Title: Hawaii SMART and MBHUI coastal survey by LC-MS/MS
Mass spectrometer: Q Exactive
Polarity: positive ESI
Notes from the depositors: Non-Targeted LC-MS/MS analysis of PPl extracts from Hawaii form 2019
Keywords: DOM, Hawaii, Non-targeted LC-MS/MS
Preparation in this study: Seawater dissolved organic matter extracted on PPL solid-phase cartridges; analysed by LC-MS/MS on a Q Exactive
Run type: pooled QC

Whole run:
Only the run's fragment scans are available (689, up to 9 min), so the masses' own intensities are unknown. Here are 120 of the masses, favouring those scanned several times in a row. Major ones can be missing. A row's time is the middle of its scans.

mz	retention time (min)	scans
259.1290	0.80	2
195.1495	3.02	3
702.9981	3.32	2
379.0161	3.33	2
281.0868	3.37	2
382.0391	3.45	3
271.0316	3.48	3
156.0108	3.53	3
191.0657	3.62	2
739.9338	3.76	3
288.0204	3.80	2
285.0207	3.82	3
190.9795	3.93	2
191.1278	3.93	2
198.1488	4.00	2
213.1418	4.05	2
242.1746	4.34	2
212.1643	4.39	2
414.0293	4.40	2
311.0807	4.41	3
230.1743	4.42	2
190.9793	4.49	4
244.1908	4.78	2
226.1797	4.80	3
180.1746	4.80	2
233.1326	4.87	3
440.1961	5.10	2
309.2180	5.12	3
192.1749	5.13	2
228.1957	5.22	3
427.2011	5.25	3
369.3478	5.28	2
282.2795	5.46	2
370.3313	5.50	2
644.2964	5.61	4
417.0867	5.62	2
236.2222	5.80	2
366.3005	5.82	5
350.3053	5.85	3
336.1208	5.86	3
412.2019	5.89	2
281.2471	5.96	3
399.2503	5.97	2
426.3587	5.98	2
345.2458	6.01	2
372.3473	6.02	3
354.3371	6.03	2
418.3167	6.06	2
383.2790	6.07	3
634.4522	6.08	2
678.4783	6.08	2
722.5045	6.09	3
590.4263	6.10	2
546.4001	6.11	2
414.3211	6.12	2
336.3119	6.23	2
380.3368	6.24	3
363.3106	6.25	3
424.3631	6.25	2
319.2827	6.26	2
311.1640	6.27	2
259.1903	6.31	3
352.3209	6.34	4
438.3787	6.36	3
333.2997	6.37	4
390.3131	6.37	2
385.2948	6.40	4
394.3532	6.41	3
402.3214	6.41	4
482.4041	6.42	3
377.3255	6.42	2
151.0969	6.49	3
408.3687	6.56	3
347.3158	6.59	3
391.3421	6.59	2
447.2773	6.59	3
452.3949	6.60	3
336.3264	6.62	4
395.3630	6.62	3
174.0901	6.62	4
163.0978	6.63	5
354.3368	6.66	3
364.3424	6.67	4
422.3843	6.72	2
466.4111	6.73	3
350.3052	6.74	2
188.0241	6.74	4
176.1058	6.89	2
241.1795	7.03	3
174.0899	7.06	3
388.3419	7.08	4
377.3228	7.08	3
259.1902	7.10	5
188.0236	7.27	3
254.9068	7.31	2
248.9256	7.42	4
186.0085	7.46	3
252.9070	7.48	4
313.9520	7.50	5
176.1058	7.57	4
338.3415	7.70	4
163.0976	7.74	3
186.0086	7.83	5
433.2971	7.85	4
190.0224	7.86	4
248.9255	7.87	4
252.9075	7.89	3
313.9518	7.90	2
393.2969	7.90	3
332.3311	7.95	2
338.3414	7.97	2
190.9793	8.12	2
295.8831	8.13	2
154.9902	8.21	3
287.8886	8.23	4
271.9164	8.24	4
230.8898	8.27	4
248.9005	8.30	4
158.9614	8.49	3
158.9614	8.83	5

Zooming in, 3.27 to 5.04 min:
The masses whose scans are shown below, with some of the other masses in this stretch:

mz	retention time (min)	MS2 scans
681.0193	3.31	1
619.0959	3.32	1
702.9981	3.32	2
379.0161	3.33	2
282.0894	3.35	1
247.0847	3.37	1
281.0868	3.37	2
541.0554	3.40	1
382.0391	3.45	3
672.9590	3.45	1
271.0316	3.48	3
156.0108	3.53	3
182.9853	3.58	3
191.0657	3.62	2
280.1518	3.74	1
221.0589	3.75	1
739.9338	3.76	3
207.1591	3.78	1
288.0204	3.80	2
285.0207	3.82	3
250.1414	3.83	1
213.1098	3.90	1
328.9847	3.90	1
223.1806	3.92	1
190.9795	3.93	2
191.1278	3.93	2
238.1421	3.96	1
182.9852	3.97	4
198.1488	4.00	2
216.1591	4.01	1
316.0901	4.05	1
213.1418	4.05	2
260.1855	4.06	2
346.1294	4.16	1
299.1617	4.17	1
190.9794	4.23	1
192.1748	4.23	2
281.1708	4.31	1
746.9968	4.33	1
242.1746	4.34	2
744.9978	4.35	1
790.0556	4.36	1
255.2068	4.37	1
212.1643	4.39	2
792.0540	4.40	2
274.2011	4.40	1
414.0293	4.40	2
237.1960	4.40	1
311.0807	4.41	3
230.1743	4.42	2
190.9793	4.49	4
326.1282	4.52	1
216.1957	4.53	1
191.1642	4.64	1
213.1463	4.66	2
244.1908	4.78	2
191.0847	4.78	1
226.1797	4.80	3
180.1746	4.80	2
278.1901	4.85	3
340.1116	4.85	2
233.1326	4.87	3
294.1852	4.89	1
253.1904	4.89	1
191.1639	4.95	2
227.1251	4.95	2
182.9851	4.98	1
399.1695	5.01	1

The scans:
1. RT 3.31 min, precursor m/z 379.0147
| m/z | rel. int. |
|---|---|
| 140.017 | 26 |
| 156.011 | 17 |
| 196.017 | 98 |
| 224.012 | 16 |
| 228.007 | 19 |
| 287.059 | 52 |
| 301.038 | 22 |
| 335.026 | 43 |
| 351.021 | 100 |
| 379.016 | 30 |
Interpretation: Neutral losses: CO to 351.021, CO2 to 335.026. Candidate ion formulas, none certain: C16H12ClN2O5S+, score 0.37; C15H12N2O6PS+, score 0.08. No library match.

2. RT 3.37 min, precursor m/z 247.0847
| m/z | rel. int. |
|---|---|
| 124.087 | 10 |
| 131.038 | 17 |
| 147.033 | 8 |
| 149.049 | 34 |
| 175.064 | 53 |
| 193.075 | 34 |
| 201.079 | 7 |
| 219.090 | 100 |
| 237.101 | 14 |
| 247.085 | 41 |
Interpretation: Probably not a sample metabolite as such: calcium adduct ion, CaC9H19O5+.

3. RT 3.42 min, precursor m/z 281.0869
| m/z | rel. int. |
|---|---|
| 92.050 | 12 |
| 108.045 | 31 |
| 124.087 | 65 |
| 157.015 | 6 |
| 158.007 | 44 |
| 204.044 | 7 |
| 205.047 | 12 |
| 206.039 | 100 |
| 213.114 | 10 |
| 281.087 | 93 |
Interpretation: By mass alone: 124.087 C6H10N3+, 108.045 C6H6NO+, 92.050 C6H6N+. No confident formula. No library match.

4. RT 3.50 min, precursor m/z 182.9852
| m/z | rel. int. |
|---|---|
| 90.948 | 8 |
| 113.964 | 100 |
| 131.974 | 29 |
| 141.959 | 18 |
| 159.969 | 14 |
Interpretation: Reads as inorganic or metal-containing ion.

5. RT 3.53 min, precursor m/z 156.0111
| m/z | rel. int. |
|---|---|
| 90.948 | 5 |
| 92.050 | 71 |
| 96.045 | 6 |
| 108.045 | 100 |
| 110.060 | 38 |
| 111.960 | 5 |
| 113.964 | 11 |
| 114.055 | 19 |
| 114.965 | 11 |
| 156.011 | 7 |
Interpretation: Ion C6H6NO2S+, likely [M+H]+ of C6H5NO2S; structure open.
Annotated peaks: 92.050 C6H6N+ (loss of O2S); 96.045 C5H6NO+ (loss of COS); 108.045 C6H6NO+ (loss of OS); 113.964 C3NO2S+ (loss of C3H6); 156.011 precursor

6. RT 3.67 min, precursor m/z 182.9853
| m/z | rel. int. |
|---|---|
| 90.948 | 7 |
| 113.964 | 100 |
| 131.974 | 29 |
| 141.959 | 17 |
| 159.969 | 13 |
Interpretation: Reads as inorganic or metal-containing ion.

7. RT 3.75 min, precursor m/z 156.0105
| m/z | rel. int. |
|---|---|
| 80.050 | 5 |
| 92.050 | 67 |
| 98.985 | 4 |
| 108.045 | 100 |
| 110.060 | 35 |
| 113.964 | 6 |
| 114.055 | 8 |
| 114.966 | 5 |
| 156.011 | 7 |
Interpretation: Ion C6H6NO2S+, likely [M+H]+ of C6H5NO2S; structure open.
Annotated peaks: 80.050 C5H6N+ (loss of CO2S); 92.050 C6H6N+ (loss of O2S); 108.045 C6H6NO+ (loss of OS); 113.964 C3NO2S+ (loss of C3H6); 156.011 precursor

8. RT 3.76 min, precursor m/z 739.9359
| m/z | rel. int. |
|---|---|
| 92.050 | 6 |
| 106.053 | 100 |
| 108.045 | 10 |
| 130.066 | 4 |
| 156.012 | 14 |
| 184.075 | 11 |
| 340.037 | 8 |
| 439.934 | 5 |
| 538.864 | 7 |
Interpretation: By mass alone: 108.045 C6H6NO+, 92.050 C6H6N+. No confident formula. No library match.

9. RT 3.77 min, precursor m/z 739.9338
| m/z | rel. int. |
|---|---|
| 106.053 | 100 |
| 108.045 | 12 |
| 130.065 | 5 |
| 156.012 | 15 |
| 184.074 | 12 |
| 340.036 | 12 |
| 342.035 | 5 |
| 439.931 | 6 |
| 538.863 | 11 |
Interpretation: By mass alone: 130.065 C9H8N+, 108.045 C6H6NO+. No confident formula. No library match.

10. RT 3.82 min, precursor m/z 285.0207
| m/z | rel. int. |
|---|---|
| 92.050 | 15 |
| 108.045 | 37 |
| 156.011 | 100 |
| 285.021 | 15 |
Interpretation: [M+H]+ of Sulfachloropyridazine (C10H9ClN4O2S); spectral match. Nc1ccc(S(=O)(=O)Nc2ccc(Cl)nn2)cc1.
Annotated peaks: 92.050 C6H6N+ (piece *c1ccc(N)cc1); 108.045 C6H6NO+; 156.011 C6H6NO2S+ (piece *S(=O)(=O)c1ccc(N)cc1); 285.021 precursor

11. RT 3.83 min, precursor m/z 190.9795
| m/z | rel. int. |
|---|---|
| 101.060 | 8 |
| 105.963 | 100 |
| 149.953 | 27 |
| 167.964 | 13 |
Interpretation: Reads as inorganic or metal-containing ion.

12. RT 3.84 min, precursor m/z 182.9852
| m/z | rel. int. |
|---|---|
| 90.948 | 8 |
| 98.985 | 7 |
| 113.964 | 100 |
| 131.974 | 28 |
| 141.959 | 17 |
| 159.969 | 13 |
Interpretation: Reads as inorganic or metal-containing ion.

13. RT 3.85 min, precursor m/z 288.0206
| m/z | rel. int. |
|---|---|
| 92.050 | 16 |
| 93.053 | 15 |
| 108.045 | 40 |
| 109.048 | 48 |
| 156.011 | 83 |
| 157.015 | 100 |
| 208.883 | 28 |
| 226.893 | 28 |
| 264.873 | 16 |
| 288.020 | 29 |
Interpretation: Ion formula C10H11ClN3O3S+; adduct and structure open. This scan alone may not settle the call.
Annotated peaks: 92.050 C6H6N+; 108.045 C6H6NO+; 156.011 C6H6NO2S+; 288.020 precursor

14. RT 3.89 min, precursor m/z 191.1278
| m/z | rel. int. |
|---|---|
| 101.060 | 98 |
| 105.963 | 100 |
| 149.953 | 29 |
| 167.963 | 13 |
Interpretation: Best ion formula, uncertain: C9H19O4+. Some main peaks are unassigned, so the spectrum may be mixed.

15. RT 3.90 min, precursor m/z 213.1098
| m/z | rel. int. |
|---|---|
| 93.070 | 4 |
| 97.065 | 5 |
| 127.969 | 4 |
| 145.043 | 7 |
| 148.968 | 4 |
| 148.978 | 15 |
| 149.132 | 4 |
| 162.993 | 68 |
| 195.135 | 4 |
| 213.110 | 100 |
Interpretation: Best ion formula, uncertain: C9H18NaO4+. This ion alone may not settle the call.

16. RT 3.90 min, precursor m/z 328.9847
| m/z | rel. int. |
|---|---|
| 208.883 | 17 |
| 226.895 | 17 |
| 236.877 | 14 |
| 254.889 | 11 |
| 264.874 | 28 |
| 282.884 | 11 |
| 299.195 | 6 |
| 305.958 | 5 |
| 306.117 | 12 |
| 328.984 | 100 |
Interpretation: Elutes with scan 10, and together they fit one molecule, C10H9ClN4O2S, as [M+H]+ there and [M+2Na-H]+ here. Going by this scan only: Reads as inorganic or metal-containing ion.

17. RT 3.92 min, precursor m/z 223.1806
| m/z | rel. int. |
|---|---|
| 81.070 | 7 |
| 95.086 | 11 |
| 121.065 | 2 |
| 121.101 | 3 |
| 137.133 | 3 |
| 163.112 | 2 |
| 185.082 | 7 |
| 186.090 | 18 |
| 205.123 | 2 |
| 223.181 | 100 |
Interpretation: By mass alone: 163.112 C11H15O+, 137.133 C10H17+, 121.101 C9H13+, 121.065 C8H9O+, 95.086 C7H11+, 81.070 C6H9+. No confident formula. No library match.

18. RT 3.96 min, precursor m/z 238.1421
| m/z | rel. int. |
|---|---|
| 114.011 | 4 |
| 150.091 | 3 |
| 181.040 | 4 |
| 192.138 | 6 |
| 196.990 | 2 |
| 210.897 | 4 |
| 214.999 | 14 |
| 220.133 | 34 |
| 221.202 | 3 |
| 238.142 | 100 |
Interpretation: Best ion formula, uncertain: C11H21NNaO3+. This ion alone may not settle the call.

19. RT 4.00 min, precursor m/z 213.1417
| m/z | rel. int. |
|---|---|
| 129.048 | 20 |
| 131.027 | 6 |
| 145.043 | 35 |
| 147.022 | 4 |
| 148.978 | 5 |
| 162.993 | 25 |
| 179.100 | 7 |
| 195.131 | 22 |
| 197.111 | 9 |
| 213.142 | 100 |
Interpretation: Neutral losses: H2O to 195.131. No confident formula. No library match.

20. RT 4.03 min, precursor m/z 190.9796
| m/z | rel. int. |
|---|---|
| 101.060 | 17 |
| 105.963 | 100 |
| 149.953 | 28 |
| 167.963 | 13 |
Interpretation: Reads as inorganic or metal-containing ion.

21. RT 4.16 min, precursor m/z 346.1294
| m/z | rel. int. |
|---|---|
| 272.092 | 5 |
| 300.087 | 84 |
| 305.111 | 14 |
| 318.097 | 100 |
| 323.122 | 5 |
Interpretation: Ion C18H20NO6+, likely [M+H]+ of C18H19NO6; structure open.
Annotated peaks: 272.092 C15H14NO4+ (loss of C3H6O2); 300.087 C16H14NO5+ (loss of C2H6O); 318.097 C16H16NO6+ (loss of C2H4)

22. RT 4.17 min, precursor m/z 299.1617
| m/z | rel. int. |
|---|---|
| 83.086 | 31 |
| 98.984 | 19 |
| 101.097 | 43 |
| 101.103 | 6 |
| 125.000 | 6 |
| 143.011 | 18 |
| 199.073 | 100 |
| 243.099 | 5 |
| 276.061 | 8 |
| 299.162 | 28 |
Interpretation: Tentative: Bis(2-butoxyethyl) hydrogen phosphate (C12H27O6P, [M+H]+), C(C)CCOCCOP(=O)(O)OCCOCCCC, or a close isomer.
Annotated peaks: 83.086 C6H11+; 98.984 H4O4P+; 101.097 C6H13O+; 143.011 C2H8O5P+; 199.073 C6H16O5P+; 243.099 C8H20O6P+ (loss of C4H8); 299.162 precursor

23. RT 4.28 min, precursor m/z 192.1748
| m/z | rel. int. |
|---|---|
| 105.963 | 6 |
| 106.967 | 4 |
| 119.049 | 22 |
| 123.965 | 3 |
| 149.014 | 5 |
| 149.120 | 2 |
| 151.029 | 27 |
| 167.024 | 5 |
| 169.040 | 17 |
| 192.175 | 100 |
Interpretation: No confident formula. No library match.

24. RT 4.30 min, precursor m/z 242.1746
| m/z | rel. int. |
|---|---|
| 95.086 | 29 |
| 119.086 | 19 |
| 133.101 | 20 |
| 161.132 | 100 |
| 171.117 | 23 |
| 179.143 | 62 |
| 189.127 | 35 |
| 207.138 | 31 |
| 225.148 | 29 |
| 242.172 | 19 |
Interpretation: Ion formula C13H24NO3+; adduct and structure open.
Annotated peaks: 95.086 C7H11+; 119.086 C9H11+; 133.101 C10H13+; 161.132 C12H17+; 171.117 C13H15+; 179.143 C12H19O+ (loss of CH5NO2); 189.127 C13H17O+ (loss of 2 H2O + NH3); 207.138 C13H19O2+ (loss of H2O + NH3); 225.148 C13H21O3+ (loss of NH3)

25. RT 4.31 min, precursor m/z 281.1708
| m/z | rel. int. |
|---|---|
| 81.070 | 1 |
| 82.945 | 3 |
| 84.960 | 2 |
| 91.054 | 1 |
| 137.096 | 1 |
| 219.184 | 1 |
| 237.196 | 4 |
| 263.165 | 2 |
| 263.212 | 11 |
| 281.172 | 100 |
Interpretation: By mass alone: 81.070 C6H9+. No confident formula. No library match.

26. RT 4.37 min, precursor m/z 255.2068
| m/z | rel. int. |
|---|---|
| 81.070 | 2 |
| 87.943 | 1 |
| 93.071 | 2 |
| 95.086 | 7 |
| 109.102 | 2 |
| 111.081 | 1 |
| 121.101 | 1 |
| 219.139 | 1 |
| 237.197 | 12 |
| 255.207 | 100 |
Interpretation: Best ion formula, uncertain: C14H27N2O2+.
Annotated peaks: 81.070 C6H9+; 93.071 C7H9+; 95.086 C7H11+; 109.102 C8H13+; 111.081 C7H11O+; 121.101 C9H13+; 237.197 C14H25N2O+ (loss of H2O); 255.207 precursor

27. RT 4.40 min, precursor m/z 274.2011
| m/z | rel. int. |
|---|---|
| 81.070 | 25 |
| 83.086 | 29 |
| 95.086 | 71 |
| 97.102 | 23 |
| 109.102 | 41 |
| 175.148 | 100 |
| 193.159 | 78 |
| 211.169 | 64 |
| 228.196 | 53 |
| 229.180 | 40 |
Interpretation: Ion formula C14H28NO4+; adduct and structure open.
Annotated peaks: 81.070 C6H9+; 83.086 C6H11+; 95.086 C7H11+; 97.102 C7H13+; 109.102 C8H13+; 175.148 C13H19+; 193.159 C13H21O+; 211.169 C13H23O2+ (loss of CH5NO2); 228.196 C13H26NO2+ (loss of CH2O2); 229.180 C13H25O3+ (loss of CH3NO)

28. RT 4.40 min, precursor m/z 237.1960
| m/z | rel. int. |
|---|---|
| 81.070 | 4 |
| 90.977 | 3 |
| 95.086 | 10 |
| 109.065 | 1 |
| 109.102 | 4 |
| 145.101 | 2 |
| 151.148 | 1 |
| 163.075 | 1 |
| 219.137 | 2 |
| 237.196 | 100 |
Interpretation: Best ion formula, uncertain: C14H25N2O+.
Structure candidates for C14H24N2O [M+H]+, most likely first: CC1C(CN2CNC(=O)C2)CC2CC1C2(C)C 0.11; something else 0.89
Annotated peaks: 81.070 C6H9+; 95.086 C7H11+; 109.065 C7H9O+; 109.102 C8H13+; 145.101 C11H13+; 237.196 precursor

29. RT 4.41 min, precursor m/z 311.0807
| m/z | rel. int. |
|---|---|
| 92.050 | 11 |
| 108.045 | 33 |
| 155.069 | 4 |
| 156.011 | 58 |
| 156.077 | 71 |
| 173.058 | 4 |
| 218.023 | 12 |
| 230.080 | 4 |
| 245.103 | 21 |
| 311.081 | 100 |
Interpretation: [M+H]+, C12H14N4O4S, c1c(NS(=O)(=O)c2ccc(N)cc2)nc(OC)nc1OC, Sulfadimethoxine [level 2].
Annotated peaks: 92.050 C6H6N+ (piece *c1ccc(N)cc1); 108.045 C6H6NO+; 156.011 C6H6NO2S+ (piece *S(=O)(=O)c1ccc(N)cc1); 156.077 C6H10N3O2+ (piece *Nc1cc(OC)nc(OC)n1); 218.023 C6H8N3O4S+ (piece *S(=O)(=O)Nc1cc(OC)nc(OC)n1); 245.103 C12H13N4O2+ (loss of H2O2S); 311.081 precursor

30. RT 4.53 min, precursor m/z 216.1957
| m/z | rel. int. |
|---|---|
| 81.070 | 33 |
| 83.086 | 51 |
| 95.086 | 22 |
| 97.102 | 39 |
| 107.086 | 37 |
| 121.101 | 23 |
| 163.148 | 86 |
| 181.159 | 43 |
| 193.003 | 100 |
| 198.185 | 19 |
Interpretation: Ion C12H26NO2+, likely [M+H]+ of C12H25NO2; structure open.
Structure candidates for C12H25NO2 [M+H]+, most likely first: 12-hydroxydodecanamide, NC(=O)CCCCCCCCCCCO 0.16; 12-Aminododecanoic acid, NCCCCCCCCCCCC(=O)O 0.04; something else 0.80
Annotated peaks: 81.070 C6H9+; 83.086 C6H11+; 95.086 C7H11+; 97.102 C7H13+; 107.086 C8H11+; 121.101 C9H13+; 163.148 C12H19+ (loss of 2 H2O + NH3); 181.159 C12H21O+ (loss of H2O + NH3); 198.185 C12H24NO+ (loss of H2O)

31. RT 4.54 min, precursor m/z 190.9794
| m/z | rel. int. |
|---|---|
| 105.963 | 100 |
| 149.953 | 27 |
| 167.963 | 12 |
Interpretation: Reads as inorganic or metal-containing ion. This scan alone may not settle the call.

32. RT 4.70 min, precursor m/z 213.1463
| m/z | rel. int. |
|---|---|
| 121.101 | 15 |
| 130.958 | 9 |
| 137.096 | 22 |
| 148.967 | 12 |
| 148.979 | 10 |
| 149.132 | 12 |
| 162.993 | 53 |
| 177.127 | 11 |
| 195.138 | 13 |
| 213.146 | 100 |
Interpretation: By mass alone: 137.096 C9H13O+. No confident formula. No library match.

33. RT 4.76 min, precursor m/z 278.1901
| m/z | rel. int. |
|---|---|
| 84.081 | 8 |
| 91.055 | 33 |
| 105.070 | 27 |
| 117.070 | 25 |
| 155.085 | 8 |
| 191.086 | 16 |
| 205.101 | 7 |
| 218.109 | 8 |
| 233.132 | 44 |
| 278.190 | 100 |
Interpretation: Putatively Amitriptyline (C20H23N, [M+H]+): CN(C)CCC=C1c2ccccc2CCc2ccccc21.
Annotated peaks: 84.081 C5H10N+; 91.055 C7H7+ benzyl/tropylium; 105.070 C8H9+; 117.070 C9H9+; 155.085 C12H11+; 191.086 C15H11+ (loss of C5H13N); 205.101 C16H13+ (piece *C=C1c2ccccc2CCc2ccccc21); 218.109 C17H14+•; 233.132 C18H17+ (loss of C2H7N); 278.190 precursor

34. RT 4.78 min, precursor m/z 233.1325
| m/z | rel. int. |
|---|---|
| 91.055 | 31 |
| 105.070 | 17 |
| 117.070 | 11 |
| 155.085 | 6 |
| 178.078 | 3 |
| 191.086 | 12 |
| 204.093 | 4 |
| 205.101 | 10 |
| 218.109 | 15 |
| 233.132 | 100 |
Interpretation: Ion formula C18H17+; adduct and structure open.
Annotated peaks: 91.055 C7H7+; 105.070 C8H9+; 117.070 C9H9+; 155.085 C12H11+ (loss of C6H6); 178.078 C14H10+•; 191.086 C15H11+ (loss of C3H6); 204.093 C16H12+•; 205.101 C16H13+ (loss of C2H4); 218.109 C17H14+•; 233.132 precursor

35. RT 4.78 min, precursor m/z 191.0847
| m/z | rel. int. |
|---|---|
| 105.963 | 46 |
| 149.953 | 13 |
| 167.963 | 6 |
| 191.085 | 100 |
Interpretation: Ion formula C15H11+; adduct and structure open. May be an in-source fragment.

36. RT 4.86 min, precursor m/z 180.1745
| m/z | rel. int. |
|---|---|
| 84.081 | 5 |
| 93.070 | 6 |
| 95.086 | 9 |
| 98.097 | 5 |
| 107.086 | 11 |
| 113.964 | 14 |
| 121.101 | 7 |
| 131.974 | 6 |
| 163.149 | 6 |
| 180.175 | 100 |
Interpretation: Ion formula C12H22N+; adduct and structure open. May be an in-source fragment.
Annotated peaks: 84.081 C5H10N+ (loss of C7H12); 93.070 C7H9+ (loss of C5H13N); 95.086 C7H11+ (loss of C5H11N); 98.097 C6H12N+ (loss of C6H10); 107.086 C8H11+ (loss of C4H11N); 121.101 C9H13+ (loss of C3H9N); 163.149 C12H19+ (loss of NH3); 180.175 precursor

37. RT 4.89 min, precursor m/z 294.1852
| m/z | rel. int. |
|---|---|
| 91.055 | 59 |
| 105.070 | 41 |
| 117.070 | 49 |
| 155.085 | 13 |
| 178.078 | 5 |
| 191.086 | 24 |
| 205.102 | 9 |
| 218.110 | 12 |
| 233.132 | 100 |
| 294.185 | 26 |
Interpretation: Ion formula C20H24NO+; adduct and structure open.
Annotated peaks: 91.055 C7H7+; 105.070 C8H9+; 117.070 C9H9+; 155.085 C12H11+; 191.086 C15H11+; 205.102 C16H13+ (loss of C4H11NO); 218.110 C17H14+•; 233.132 C18H17+ (loss of C2H7NO); 294.185 precursor

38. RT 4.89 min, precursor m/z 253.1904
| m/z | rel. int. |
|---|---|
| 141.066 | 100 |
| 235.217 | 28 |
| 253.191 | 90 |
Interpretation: By mass alone: 141.066 C6H9N2O2+. Candidate ion formulas, none certain: C14H25N2O2+, score 0.83. Top candidate: [M+H]+ of C14H24N2O2. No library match.

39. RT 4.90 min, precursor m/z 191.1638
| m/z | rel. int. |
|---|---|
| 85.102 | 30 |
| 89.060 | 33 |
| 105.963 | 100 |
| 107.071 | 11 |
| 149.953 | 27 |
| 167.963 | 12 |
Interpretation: Best ion formula, uncertain: C10H23O3+. This spectrum alone may not be enough to confirm it. Some main peaks are unassigned, so the spectrum may be mixed.

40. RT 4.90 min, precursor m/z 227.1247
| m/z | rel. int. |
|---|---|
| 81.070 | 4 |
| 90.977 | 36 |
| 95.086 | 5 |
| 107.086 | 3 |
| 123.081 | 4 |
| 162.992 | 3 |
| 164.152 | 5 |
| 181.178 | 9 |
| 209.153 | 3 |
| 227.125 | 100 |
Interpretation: Best ion formula, uncertain: C10H20NaO4+. This spectrum alone may not be enough to confirm it.

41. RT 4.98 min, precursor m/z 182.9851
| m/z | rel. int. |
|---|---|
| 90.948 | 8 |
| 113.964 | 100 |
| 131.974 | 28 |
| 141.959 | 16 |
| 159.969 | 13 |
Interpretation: Reads as inorganic or metal-containing ion.

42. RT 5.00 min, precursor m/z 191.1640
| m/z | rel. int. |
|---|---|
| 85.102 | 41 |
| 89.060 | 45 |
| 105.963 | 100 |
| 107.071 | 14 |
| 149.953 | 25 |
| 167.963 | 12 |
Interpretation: Best ion formula, uncertain: C10H23O3+. This spectrum alone may not be enough to confirm it. Some main peaks are unassigned, so the spectrum may be mixed.

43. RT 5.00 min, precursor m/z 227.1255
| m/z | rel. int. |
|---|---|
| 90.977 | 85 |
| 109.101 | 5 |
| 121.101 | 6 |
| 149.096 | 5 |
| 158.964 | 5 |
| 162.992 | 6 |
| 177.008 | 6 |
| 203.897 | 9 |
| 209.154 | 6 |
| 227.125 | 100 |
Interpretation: Best ion formula, uncertain: C10H20NaO4+. This spectrum alone may not be enough to confirm it.

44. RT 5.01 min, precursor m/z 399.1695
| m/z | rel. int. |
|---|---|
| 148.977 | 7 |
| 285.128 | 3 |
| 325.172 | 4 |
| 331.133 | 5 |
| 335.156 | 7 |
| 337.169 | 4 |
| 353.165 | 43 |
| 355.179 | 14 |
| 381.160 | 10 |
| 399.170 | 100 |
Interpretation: Neutral losses: H2O to 381.160, CH2O2 to 353.165. No confident formula. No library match.

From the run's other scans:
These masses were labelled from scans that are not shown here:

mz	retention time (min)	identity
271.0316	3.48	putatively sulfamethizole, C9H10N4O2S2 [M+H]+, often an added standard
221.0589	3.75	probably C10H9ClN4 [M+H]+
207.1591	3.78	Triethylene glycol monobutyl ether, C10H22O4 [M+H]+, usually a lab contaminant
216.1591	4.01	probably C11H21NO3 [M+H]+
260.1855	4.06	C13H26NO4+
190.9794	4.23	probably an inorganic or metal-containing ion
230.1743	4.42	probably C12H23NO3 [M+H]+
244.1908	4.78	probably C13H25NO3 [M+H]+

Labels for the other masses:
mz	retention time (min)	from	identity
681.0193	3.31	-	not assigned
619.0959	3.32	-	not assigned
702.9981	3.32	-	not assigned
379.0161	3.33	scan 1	not assigned
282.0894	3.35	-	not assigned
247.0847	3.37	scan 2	probably a calcium adduct ion
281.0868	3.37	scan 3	not assigned
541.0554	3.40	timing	probably [2M+H]+ of the molecule that gives 271.0316 (putatively sulfamethizole), often an added standard
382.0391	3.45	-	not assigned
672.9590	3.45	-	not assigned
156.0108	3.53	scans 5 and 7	probably C6H5NO2S [M+H]+
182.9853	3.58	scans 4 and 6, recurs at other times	probably an inorganic or metal-containing ion (perhaps background, or a peak's tail)
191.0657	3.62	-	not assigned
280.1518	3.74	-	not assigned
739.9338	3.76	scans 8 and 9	not assigned
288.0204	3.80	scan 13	probably C10H11ClN3O3S+
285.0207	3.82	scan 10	putatively Sulfachloropyridazine, C10H9ClN4O2S [M+H]+, often an added standard
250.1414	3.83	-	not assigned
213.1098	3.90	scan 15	tentatively C9H18NaO4+
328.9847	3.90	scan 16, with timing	probably [M+2Na-H]+ of the molecule that gives 285.0207 (putatively Sulfachloropyridazine), often an added standard
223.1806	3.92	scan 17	not assigned
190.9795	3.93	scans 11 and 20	probably an inorganic or metal-containing ion
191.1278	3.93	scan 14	tentatively C9H19O4+ (the spectrum may be mixed)
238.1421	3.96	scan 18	tentatively C11H21NNaO3+
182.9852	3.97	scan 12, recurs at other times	probably an inorganic or metal-containing ion (perhaps background, or a peak's tail)
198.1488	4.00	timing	probably [M+H-H2O]+ of the molecule that gives 216.1591 (C11H21NO3)
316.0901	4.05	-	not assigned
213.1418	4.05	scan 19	not assigned
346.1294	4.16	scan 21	probably C18H19NO6 [M+H]+
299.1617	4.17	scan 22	tentatively Bis(2-butoxyethyl) hydrogen phosphate or an isomer, C12H27O6P [M+H]+, usually a lab contaminant
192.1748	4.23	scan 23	not assigned
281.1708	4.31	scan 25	not assigned
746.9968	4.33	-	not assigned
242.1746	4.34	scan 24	C13H24NO3+
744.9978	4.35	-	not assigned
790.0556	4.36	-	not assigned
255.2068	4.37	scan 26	tentatively C14H27N2O2+
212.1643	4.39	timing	probably [M+H-H2O]+ of the molecule that gives 230.1743 (C12H23NO3)
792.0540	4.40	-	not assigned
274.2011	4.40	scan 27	C14H28NO4+
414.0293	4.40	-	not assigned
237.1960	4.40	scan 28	tentatively C14H25N2O+
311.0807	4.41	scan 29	putatively Sulfadimethoxine, C12H14N4O4S [M+H]+, often an added standard
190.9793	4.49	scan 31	probably an inorganic or metal-containing ion
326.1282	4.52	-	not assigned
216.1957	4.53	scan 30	probably C12H25NO2 [M+H]+
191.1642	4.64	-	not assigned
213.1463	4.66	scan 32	not assigned
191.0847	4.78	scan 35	probably C15H11+
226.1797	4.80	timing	probably [M+H-H2O]+ of the molecule that gives 244.1908 (C13H25NO3)
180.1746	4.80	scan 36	C12H22N+
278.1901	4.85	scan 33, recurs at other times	putatively Amitriptyline, C20H23N [M+H]+ (perhaps background, or a peak's tail)
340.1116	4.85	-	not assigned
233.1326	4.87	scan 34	C18H17+
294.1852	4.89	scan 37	C20H24NO+
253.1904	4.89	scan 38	not assigned
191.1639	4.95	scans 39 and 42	tentatively C10H23O3+ (the spectrum may be mixed)
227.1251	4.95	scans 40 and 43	tentatively C10H20NaO4+
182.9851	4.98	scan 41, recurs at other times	probably an inorganic or metal-containing ion (perhaps background, or a peak's tail)
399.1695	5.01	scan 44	not assigned

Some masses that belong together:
- At 3.48 min, 2 masses probably come from one molecule, putatively sulfamethizole (C9H10N4O2S2), often an added standard: 271.0316 [M+H]+ and 541.0554 [2M+H]+.
- At 3.82 min, 2 masses probably come from one molecule, putatively Sulfachloropyridazine (C10H9ClN4O2S), often an added standard: 285.0207 [M+H]+ and 328.9847 [M+2Na-H]+.
- At 4.01 min, 2 masses probably come from one molecule, C11H21NO3: 216.1591 [M+H]+ and 198.1488 [M+H-H2O]+.
- At 4.42 min, 2 masses probably come from one molecule, C12H23NO3: 230.1743 [M+H]+ and 212.1643 [M+H-H2O]+.
- At 4.78 min, 2 masses probably come from one molecule, C13H25NO3: 244.1908 [M+H]+ and 226.1797 [M+H-H2O]+.